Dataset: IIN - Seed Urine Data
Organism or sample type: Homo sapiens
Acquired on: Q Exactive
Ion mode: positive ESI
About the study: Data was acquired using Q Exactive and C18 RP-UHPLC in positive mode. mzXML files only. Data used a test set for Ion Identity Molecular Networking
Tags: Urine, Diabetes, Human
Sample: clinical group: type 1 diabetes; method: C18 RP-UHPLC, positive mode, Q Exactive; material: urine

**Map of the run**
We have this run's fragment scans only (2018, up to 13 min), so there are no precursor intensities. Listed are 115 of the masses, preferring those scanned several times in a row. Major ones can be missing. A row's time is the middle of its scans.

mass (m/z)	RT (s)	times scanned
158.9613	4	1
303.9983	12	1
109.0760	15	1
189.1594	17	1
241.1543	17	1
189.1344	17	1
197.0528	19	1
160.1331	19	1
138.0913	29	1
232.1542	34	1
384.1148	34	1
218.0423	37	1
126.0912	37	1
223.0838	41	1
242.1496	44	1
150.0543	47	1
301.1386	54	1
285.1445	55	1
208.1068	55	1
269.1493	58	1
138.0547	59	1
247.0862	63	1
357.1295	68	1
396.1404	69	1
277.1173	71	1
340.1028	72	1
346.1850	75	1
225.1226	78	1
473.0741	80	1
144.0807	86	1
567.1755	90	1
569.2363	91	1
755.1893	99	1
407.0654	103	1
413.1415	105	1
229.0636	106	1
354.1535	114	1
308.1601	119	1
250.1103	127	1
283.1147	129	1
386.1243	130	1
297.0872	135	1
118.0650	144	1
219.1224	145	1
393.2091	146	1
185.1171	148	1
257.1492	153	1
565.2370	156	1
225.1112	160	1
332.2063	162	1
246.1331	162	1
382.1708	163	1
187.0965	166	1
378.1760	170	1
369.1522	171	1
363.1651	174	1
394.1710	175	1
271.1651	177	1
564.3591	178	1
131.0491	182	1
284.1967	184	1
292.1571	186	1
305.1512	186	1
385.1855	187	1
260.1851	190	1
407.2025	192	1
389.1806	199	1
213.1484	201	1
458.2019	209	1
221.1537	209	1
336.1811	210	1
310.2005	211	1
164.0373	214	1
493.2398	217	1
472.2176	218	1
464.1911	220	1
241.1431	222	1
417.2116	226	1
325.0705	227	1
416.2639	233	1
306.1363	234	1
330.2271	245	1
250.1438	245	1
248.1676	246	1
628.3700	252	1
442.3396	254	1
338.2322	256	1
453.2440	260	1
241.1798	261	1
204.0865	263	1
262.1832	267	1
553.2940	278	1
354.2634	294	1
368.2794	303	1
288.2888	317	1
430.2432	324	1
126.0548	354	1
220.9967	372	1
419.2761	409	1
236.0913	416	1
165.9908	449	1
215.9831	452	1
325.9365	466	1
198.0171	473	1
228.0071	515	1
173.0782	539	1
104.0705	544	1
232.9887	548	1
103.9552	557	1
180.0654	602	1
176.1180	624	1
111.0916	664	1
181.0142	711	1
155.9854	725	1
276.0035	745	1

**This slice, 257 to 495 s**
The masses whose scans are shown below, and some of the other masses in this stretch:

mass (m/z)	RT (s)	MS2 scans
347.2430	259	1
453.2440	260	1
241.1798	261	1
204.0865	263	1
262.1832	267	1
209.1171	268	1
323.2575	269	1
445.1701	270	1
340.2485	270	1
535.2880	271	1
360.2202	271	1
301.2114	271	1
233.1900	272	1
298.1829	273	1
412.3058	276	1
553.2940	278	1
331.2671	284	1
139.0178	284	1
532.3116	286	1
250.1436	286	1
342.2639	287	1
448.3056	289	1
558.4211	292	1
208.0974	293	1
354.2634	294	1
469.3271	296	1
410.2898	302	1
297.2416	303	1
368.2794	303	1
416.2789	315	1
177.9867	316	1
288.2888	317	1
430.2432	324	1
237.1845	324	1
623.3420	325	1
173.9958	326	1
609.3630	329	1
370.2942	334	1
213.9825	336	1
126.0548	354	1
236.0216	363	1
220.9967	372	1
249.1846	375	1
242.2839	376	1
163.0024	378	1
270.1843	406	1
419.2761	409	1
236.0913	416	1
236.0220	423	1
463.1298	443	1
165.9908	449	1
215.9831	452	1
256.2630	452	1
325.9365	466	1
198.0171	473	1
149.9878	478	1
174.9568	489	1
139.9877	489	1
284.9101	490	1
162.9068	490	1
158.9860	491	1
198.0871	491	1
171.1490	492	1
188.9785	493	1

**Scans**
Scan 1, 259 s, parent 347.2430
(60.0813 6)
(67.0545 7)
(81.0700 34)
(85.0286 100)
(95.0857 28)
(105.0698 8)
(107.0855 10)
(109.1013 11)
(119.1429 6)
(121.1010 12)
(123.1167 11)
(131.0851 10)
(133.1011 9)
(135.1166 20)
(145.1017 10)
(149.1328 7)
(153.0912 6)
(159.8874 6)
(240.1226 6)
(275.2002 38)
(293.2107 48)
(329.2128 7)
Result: Likely formula C18H34O6 ([M+H]+, ion C18H35O6+).
Annotated peaks: 67.0545 = C5H7+; 81.0700 = C6H9+; 85.0286 = C4H5O2+; 95.0857 = C7H11+; 105.0698 = C8H9+; 107.0855 = C8H11+; 109.1013 = C8H13+; 121.1010 = C9H13+; 123.1167 = C9H15+; 131.0851 = C10H11+; 133.1011 = C10H13+; 135.1166 = C10H15+; 145.1017 = C11H13+; 149.1328 = C11H17+; 153.0912 = C9H13O2+; 275.2002 = C18H27O2+; 293.2107 = C18H29O3+ (loss of 3 H2O)

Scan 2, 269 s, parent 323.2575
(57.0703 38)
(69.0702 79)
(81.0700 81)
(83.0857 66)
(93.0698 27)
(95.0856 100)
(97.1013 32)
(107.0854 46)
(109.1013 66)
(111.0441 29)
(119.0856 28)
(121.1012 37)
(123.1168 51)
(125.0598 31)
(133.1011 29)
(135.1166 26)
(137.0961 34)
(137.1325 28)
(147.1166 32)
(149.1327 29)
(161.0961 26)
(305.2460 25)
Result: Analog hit: FA 18:1;O methyl ester | [M+H-H2O]+ | delta +27.9949 | +CO. Ion formula C20H35O3+. The scaffold is a hypothesis.
Annotated peaks: 57.0703 = C4H9+; 69.0702 = C5H9+; 81.0700 = C6H9+; 83.0857 = C6H11+; 93.0698 = C7H9+; 95.0856 = C7H11+; 97.1013 = C7H13+; 107.0854 = C8H11+; 109.1013 = C8H13+; 119.0856 = C9H11+; 121.1012 = C9H13+; 123.1168 = C9H15+; 125.0598 = C7H9O2+; 133.1011 = C10H13+; 135.1166 = C10H15+; 137.0961 = C9H13O+; 137.1325 = C10H17+; 147.1166 = C11H15+; 149.1327 = C11H17+; 161.0961 = C11H13O+

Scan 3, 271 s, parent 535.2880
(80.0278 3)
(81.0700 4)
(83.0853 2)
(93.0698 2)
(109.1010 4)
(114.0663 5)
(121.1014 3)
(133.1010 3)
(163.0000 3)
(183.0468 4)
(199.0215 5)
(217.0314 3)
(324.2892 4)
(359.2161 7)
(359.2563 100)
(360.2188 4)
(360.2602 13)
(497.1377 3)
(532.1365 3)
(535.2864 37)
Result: Likely formula C27H44O9 ([M+Na]+, ion C27H44NaO9+).
Annotated peaks: 81.0700 = C6H9+; 199.0215 = C6H8NaO6+; 359.2563 = C21H36NaO3+; 535.2864 = C27H44NaO9+ (precursor)

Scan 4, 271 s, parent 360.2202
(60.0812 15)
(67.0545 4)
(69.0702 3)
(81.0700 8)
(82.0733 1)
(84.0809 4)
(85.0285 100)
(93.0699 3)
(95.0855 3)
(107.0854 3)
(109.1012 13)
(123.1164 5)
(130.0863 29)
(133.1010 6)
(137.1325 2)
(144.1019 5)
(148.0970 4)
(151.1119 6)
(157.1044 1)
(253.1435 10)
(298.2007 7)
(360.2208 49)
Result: Best ion formula, uncertain: C18H34NO4S+.
Annotated peaks: 60.0812 = C3H10N+; 81.0700 = C6H9+; 84.0809 = C5H10N+; 85.0285 = C4H5O2+; 109.1012 = C8H13+; 123.1164 = C9H15+; 130.0863 = C6H12NO2+; 133.1010 = C10H13+; 144.1019 = C7H14NO2+; 151.1119 = C10H15O+; 253.1435 = C14H21O4+; 298.2007 = C16H28NO4+ (loss of C2H6S); 360.2208 = C18H34NO4S+ (precursor)

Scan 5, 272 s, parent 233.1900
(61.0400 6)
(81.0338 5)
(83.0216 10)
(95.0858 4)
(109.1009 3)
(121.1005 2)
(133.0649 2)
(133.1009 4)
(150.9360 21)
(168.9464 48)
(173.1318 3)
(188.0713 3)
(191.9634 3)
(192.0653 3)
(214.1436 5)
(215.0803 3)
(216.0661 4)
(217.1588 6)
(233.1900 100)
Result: Best ion formula, uncertain: C16H25O+. This ion alone may not settle the call.

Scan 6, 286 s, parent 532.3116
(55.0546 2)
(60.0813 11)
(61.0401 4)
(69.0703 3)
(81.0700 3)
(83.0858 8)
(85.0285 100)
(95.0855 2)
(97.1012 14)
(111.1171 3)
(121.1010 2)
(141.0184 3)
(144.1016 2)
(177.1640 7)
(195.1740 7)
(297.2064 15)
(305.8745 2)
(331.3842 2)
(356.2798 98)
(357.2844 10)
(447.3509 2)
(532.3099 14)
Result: Best ion formula, uncertain: C26H46NO10+.
Annotated peaks: 60.0813 = C3H10N+; 83.0858 = C6H11+; 85.0285 = C4H5O2+; 97.1012 = C7H13+; 177.1640 = C13H21+; 195.1740 = C13H23O+; 297.2064 = C17H29O4+; 356.2798 = C20H38NO4+; 532.3099 = C26H46NO10+ (precursor)

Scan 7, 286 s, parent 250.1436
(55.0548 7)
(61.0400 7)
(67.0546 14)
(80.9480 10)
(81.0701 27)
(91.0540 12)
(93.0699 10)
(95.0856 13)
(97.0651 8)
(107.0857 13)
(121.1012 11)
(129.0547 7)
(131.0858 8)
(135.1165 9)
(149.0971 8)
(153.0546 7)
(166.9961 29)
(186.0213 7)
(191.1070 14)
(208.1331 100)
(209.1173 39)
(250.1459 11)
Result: The ion is C14H20NO3+.
Annotated peaks: 55.0548 = C4H7+; 67.0546 = C5H7+; 81.0701 = C6H9+; 91.0540 = C7H7+; 93.0699 = C7H9+; 95.0856 = C7H11+; 97.0651 = C6H9O+; 107.0857 = C8H11+; 121.1012 = C9H13+; 129.0547 = C6H9O3+; 131.0858 = C10H11+; 135.1165 = C10H15+; 153.0546 = C8H9O3+ (loss of C6H11N); 191.1070 = C12H15O2+ (loss of C2H5NO); 208.1331 = C12H18NO2+ (loss of C2H2O); 209.1173 = C12H17O3+ (loss of C2H3N); 250.1459 = C14H20NO3+ (precursor)

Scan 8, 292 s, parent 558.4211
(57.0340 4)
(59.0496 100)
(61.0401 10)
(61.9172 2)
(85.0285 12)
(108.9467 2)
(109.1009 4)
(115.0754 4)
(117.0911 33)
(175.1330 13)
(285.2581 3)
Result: PPG (9), CC(O)COC(C)COC(C)COC(C)COC(C)COC(C)COC(C)COC(C)COC(C)CO; C27H56O10, [M+NH4]+. No standard was run.
Ranked candidates for C27H56O10 [M+NH4]+: PPG (9), CC(O)COC(C)COC(C)COC(C)COC(C)COC(C)COC(C)COC(C)COC(C)CO 0.96; something else 0.04
Annotated peaks: 59.0496 = C3H7O+; 85.0285 = C4H5O2+; 109.1009 = C8H13+; 117.0911 = C6H13O2+; 175.1330 = C9H19O3+

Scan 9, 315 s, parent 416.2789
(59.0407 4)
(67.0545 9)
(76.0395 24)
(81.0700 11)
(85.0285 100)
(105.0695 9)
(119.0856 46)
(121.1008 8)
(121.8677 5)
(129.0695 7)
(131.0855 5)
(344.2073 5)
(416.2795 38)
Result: Best ion formula, uncertain: C25H38NO4+.
Annotated peaks: 67.0545 = C5H7+; 76.0395 = C2H6NO2+; 81.0700 = C6H9+; 85.0285 = C4H5O2+; 105.0695 = C8H9+; 119.0856 = C9H11+; 121.1008 = C9H13+; 129.0695 = C10H9+; 131.0855 = C10H11+; 416.2795 = C25H38NO4+ (precursor)

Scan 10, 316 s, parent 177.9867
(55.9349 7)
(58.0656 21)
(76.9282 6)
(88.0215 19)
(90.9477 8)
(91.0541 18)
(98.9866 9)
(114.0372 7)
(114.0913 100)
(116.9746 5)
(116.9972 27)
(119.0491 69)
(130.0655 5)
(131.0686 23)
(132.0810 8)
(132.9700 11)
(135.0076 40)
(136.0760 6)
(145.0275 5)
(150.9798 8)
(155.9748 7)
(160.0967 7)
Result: No confident match or formula.

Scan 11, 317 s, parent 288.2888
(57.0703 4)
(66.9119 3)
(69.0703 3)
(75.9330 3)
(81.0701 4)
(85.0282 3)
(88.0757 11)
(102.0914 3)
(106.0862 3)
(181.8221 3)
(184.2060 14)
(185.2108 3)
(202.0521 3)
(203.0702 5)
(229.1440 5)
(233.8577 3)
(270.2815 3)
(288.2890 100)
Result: The ion is C17H38NO2+.
Ranked candidates for C17H34O2 [M+NH4]+: FA 17:0, CCCCCCCCCCCCCCCCC(=O)O 0.29; Methyl hexadecanoate, CCCCCCCCCCCCCCCC(=O)OC 0.19; something else 0.52
Annotated peaks: 57.0703 = C4H9+; 69.0703 = C5H9+; 81.0701 = C6H9+; 88.0757 = C4H10NO+; 102.0914 = C5H12NO+; 106.0862 = C4H12NO2+; 184.2060 = C12H26N+; 288.2890 = C17H38NO2+ (precursor)

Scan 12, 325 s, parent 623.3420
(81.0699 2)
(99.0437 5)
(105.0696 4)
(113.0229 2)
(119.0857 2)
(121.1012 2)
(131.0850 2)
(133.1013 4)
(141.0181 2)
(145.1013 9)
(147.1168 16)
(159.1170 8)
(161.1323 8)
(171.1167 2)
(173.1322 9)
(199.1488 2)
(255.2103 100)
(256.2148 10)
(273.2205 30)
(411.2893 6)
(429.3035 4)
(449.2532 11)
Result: Likely formula C33H50O11 ([M+H]+, ion C33H51O11+). Likely class: Steroids and steroid derivatives.
Ranked candidates for C33H50O11 [M+H]+: CC1C2C(CC3C4CCC5CC(OC6OC(C(=O)O)C(O)C(O)C6O)CCC5(C)C4CCC32C)OC12CCC(C(=O)O)CO2 (in silico) 0.14; something else 0.86
Annotated peaks: 99.0437 = C5H7O2+; 145.1013 = C11H13+; 147.1168 = C11H15+; 159.1170 = C12H15+; 161.1323 = C12H17+; 173.1322 = C13H17+; 255.2103 = C19H27+; 273.2205 = C19H29O+; 411.2893 = C27H39O3+; 449.2532 = C25H37O7+

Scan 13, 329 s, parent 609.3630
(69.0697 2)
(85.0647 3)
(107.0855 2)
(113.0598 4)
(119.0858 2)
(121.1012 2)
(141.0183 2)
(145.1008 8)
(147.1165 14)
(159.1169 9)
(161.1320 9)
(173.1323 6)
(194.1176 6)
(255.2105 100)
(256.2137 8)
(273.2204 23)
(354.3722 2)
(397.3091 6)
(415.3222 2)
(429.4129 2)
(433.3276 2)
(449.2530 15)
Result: Likely formula C33H52O10 ([M+H]+, ion C33H53O10+). Likely class: Steroids and steroid derivatives.
Annotated peaks: 145.1008 = C11H13+; 147.1165 = C11H15+; 159.1169 = C12H15+; 161.1320 = C12H17+; 173.1323 = C13H17+; 255.2105 = C19H27+; 273.2204 = C19H29O+; 397.3091 = C27H41O2+; 449.2530 = C25H37O7+

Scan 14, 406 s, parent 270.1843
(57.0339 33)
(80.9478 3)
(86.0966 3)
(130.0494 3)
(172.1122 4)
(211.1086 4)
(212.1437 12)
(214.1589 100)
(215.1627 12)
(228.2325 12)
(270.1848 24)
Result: Likely formula C18H23NO ([M+H]+, ion C18H24NO+).
Annotated peaks: 57.0339 = C3H5O+; 172.1122 = C12H14N+ (loss of C6H10O); 212.1437 = C15H18N+ (loss of C3H6O); 214.1589 = C15H20N+ (loss of C3H4O); 270.1848 = C18H24NO+ (precursor)

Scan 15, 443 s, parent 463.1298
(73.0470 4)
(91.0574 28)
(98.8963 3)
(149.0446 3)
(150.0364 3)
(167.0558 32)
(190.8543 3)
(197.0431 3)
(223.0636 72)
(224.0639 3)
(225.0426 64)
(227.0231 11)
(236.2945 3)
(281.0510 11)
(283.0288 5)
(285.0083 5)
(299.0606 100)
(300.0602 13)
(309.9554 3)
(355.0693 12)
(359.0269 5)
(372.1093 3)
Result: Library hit: CC1CN(c2ccc(OC(F)(F)F)cc2)CC(C)N1S(=O)(=O)c1cccc2c1CC(C(=O)O)C2; C23H25F3N2O5S; [M+H-2H2O]+.
Annotated peaks: 91.0574 = C4H11S+; 281.0510 = C16H7F2N2O+; 299.0606 = C16H13NO3S+•; 355.0693 = C19H10F3N2O2+

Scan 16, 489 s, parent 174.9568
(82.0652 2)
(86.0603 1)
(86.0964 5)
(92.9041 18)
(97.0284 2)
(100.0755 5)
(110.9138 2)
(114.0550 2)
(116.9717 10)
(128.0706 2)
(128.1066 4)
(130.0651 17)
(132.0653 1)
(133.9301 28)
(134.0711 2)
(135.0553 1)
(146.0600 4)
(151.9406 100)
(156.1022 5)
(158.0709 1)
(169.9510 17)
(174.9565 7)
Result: Reads as inorganic or metal-containing ion. A better scan would help confirm this.

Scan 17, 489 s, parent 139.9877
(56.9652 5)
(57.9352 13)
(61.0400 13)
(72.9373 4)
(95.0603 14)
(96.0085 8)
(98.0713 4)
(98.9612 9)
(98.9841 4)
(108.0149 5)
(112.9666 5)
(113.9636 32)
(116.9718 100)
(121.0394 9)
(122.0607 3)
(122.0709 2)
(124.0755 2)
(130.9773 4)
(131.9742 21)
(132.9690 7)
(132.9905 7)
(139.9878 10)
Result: Reads as inorganic or metal-containing ion.

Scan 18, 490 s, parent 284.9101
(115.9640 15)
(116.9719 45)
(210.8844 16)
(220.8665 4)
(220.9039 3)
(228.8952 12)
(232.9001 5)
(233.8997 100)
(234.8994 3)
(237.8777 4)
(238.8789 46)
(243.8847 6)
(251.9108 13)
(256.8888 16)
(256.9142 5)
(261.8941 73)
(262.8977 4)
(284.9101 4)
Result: Reads as inorganic or metal-containing ion.

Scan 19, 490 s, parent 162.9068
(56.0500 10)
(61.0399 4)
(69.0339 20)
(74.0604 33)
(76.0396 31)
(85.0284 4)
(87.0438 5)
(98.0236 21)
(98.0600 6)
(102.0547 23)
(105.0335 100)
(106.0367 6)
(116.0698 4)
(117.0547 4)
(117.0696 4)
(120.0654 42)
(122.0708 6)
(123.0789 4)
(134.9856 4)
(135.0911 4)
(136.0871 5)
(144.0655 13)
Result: No annotation.

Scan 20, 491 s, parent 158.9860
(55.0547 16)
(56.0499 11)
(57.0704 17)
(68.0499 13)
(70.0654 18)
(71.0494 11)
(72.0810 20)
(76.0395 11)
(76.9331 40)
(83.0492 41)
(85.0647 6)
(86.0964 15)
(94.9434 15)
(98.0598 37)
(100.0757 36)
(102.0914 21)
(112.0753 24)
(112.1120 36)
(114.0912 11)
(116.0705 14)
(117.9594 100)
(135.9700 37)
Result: No confident match or formula.

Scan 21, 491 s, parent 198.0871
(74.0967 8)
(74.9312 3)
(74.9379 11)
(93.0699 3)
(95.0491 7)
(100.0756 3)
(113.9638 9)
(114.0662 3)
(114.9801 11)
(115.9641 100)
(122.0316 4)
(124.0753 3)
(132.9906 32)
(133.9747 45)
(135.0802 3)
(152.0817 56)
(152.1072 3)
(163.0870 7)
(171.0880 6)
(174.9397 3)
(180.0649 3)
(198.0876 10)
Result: Best ion formula, uncertain: C8H12N3O3+. The call may need more than this one scan. Much of the strong signal is not assigned to this ion.

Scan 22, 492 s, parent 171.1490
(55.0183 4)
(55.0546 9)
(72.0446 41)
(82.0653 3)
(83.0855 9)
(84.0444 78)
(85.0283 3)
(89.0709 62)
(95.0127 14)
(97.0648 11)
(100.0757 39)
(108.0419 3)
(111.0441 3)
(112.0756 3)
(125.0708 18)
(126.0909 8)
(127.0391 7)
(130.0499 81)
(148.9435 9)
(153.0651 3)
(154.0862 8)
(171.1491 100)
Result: The ion is C9H19N2O+.
Annotated peaks: 55.0183 = C3H3O+; 55.0546 = C4H7+; 72.0446 = C3H6NO+ (loss of C6H13N); 83.0855 = C6H11+ (loss of C3H8N2O); 84.0444 = C4H6NO+ (loss of C5H13N); 89.0709 = C3H9N2O+ (loss of C6H10); 97.0648 = C6H9O+ (loss of C3H10N2); 100.0757 = C5H10NO+ (loss of C4H9N); 126.0909 = C7H12NO+ (loss of C2H7N); 171.1491 = C9H19N2O+ (precursor)

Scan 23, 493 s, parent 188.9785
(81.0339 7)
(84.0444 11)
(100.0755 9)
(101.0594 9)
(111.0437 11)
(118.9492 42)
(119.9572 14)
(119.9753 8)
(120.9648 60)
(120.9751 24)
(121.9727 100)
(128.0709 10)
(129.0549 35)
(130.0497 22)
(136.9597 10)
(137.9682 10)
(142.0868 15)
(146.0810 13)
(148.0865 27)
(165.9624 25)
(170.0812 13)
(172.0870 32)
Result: Reads as inorganic or metal-containing ion. A better scan would help confirm this.

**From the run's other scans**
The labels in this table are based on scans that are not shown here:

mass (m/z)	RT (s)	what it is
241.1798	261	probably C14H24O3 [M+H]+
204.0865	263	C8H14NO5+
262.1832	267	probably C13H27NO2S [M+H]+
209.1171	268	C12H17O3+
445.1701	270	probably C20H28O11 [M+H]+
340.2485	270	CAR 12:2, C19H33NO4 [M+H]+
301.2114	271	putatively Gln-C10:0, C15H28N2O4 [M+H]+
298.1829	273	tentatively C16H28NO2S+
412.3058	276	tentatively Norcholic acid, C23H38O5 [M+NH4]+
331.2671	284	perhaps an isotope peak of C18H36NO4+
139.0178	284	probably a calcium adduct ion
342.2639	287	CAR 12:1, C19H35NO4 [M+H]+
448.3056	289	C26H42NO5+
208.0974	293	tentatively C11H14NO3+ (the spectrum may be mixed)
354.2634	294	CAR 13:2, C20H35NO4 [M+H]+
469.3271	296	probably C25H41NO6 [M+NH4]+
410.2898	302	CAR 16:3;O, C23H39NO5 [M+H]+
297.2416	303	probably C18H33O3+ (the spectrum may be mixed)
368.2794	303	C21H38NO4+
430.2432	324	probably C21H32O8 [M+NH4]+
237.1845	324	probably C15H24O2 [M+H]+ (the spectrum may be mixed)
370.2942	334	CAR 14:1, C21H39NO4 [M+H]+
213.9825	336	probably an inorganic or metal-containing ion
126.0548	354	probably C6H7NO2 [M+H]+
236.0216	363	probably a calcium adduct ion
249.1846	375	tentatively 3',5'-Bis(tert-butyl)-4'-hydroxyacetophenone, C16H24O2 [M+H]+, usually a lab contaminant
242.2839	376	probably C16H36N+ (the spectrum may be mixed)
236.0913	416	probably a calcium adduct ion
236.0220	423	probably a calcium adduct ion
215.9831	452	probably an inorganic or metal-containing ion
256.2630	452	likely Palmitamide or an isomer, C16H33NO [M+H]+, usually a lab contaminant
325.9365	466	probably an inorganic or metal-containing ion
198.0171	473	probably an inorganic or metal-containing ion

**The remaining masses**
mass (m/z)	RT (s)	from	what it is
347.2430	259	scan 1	probably C18H34O6 [M+H]+
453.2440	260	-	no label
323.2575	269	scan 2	C20H35O3+
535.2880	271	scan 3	probably C27H44O9 [M+Na]+
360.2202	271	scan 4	tentatively C18H34NO4S+
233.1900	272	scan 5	tentatively C16H25O+
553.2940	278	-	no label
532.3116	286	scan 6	tentatively C26H46NO10+
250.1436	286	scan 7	C14H20NO3+
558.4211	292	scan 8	PPG (9), C27H56O10 [M+NH4]+, usually a lab contaminant
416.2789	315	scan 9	tentatively C25H38NO4+
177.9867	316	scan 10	no label
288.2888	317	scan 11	C17H38NO2+
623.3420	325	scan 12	probably C33H50O11 [M+H]+
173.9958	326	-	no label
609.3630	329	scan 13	probably C33H52O10 [M+H]+
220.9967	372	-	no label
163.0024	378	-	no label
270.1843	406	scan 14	probably C18H23NO [M+H]+
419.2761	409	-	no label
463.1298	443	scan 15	putatively CC1CN(c2ccc(OC(F)(F)F)cc2)CC(C)N1S(=O)(=O)c1cccc2c1CC(C(=O)O)C2, C23H25F3N2O5S [M+H-2H2O]+
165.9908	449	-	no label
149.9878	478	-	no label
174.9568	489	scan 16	probably an inorganic or metal-containing ion
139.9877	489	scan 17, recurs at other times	probably an inorganic or metal-containing ion (perhaps background, or a peak's tail)
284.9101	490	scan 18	probably an inorganic or metal-containing ion
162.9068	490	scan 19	no label
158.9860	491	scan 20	no label
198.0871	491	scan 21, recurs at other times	tentatively C8H12N3O3+ (the spectrum may be mixed) (perhaps background, or a peak's tail)
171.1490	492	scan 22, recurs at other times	C9H19N2O+ (perhaps background, or a peak's tail)
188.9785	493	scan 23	probably an inorganic or metal-containing ion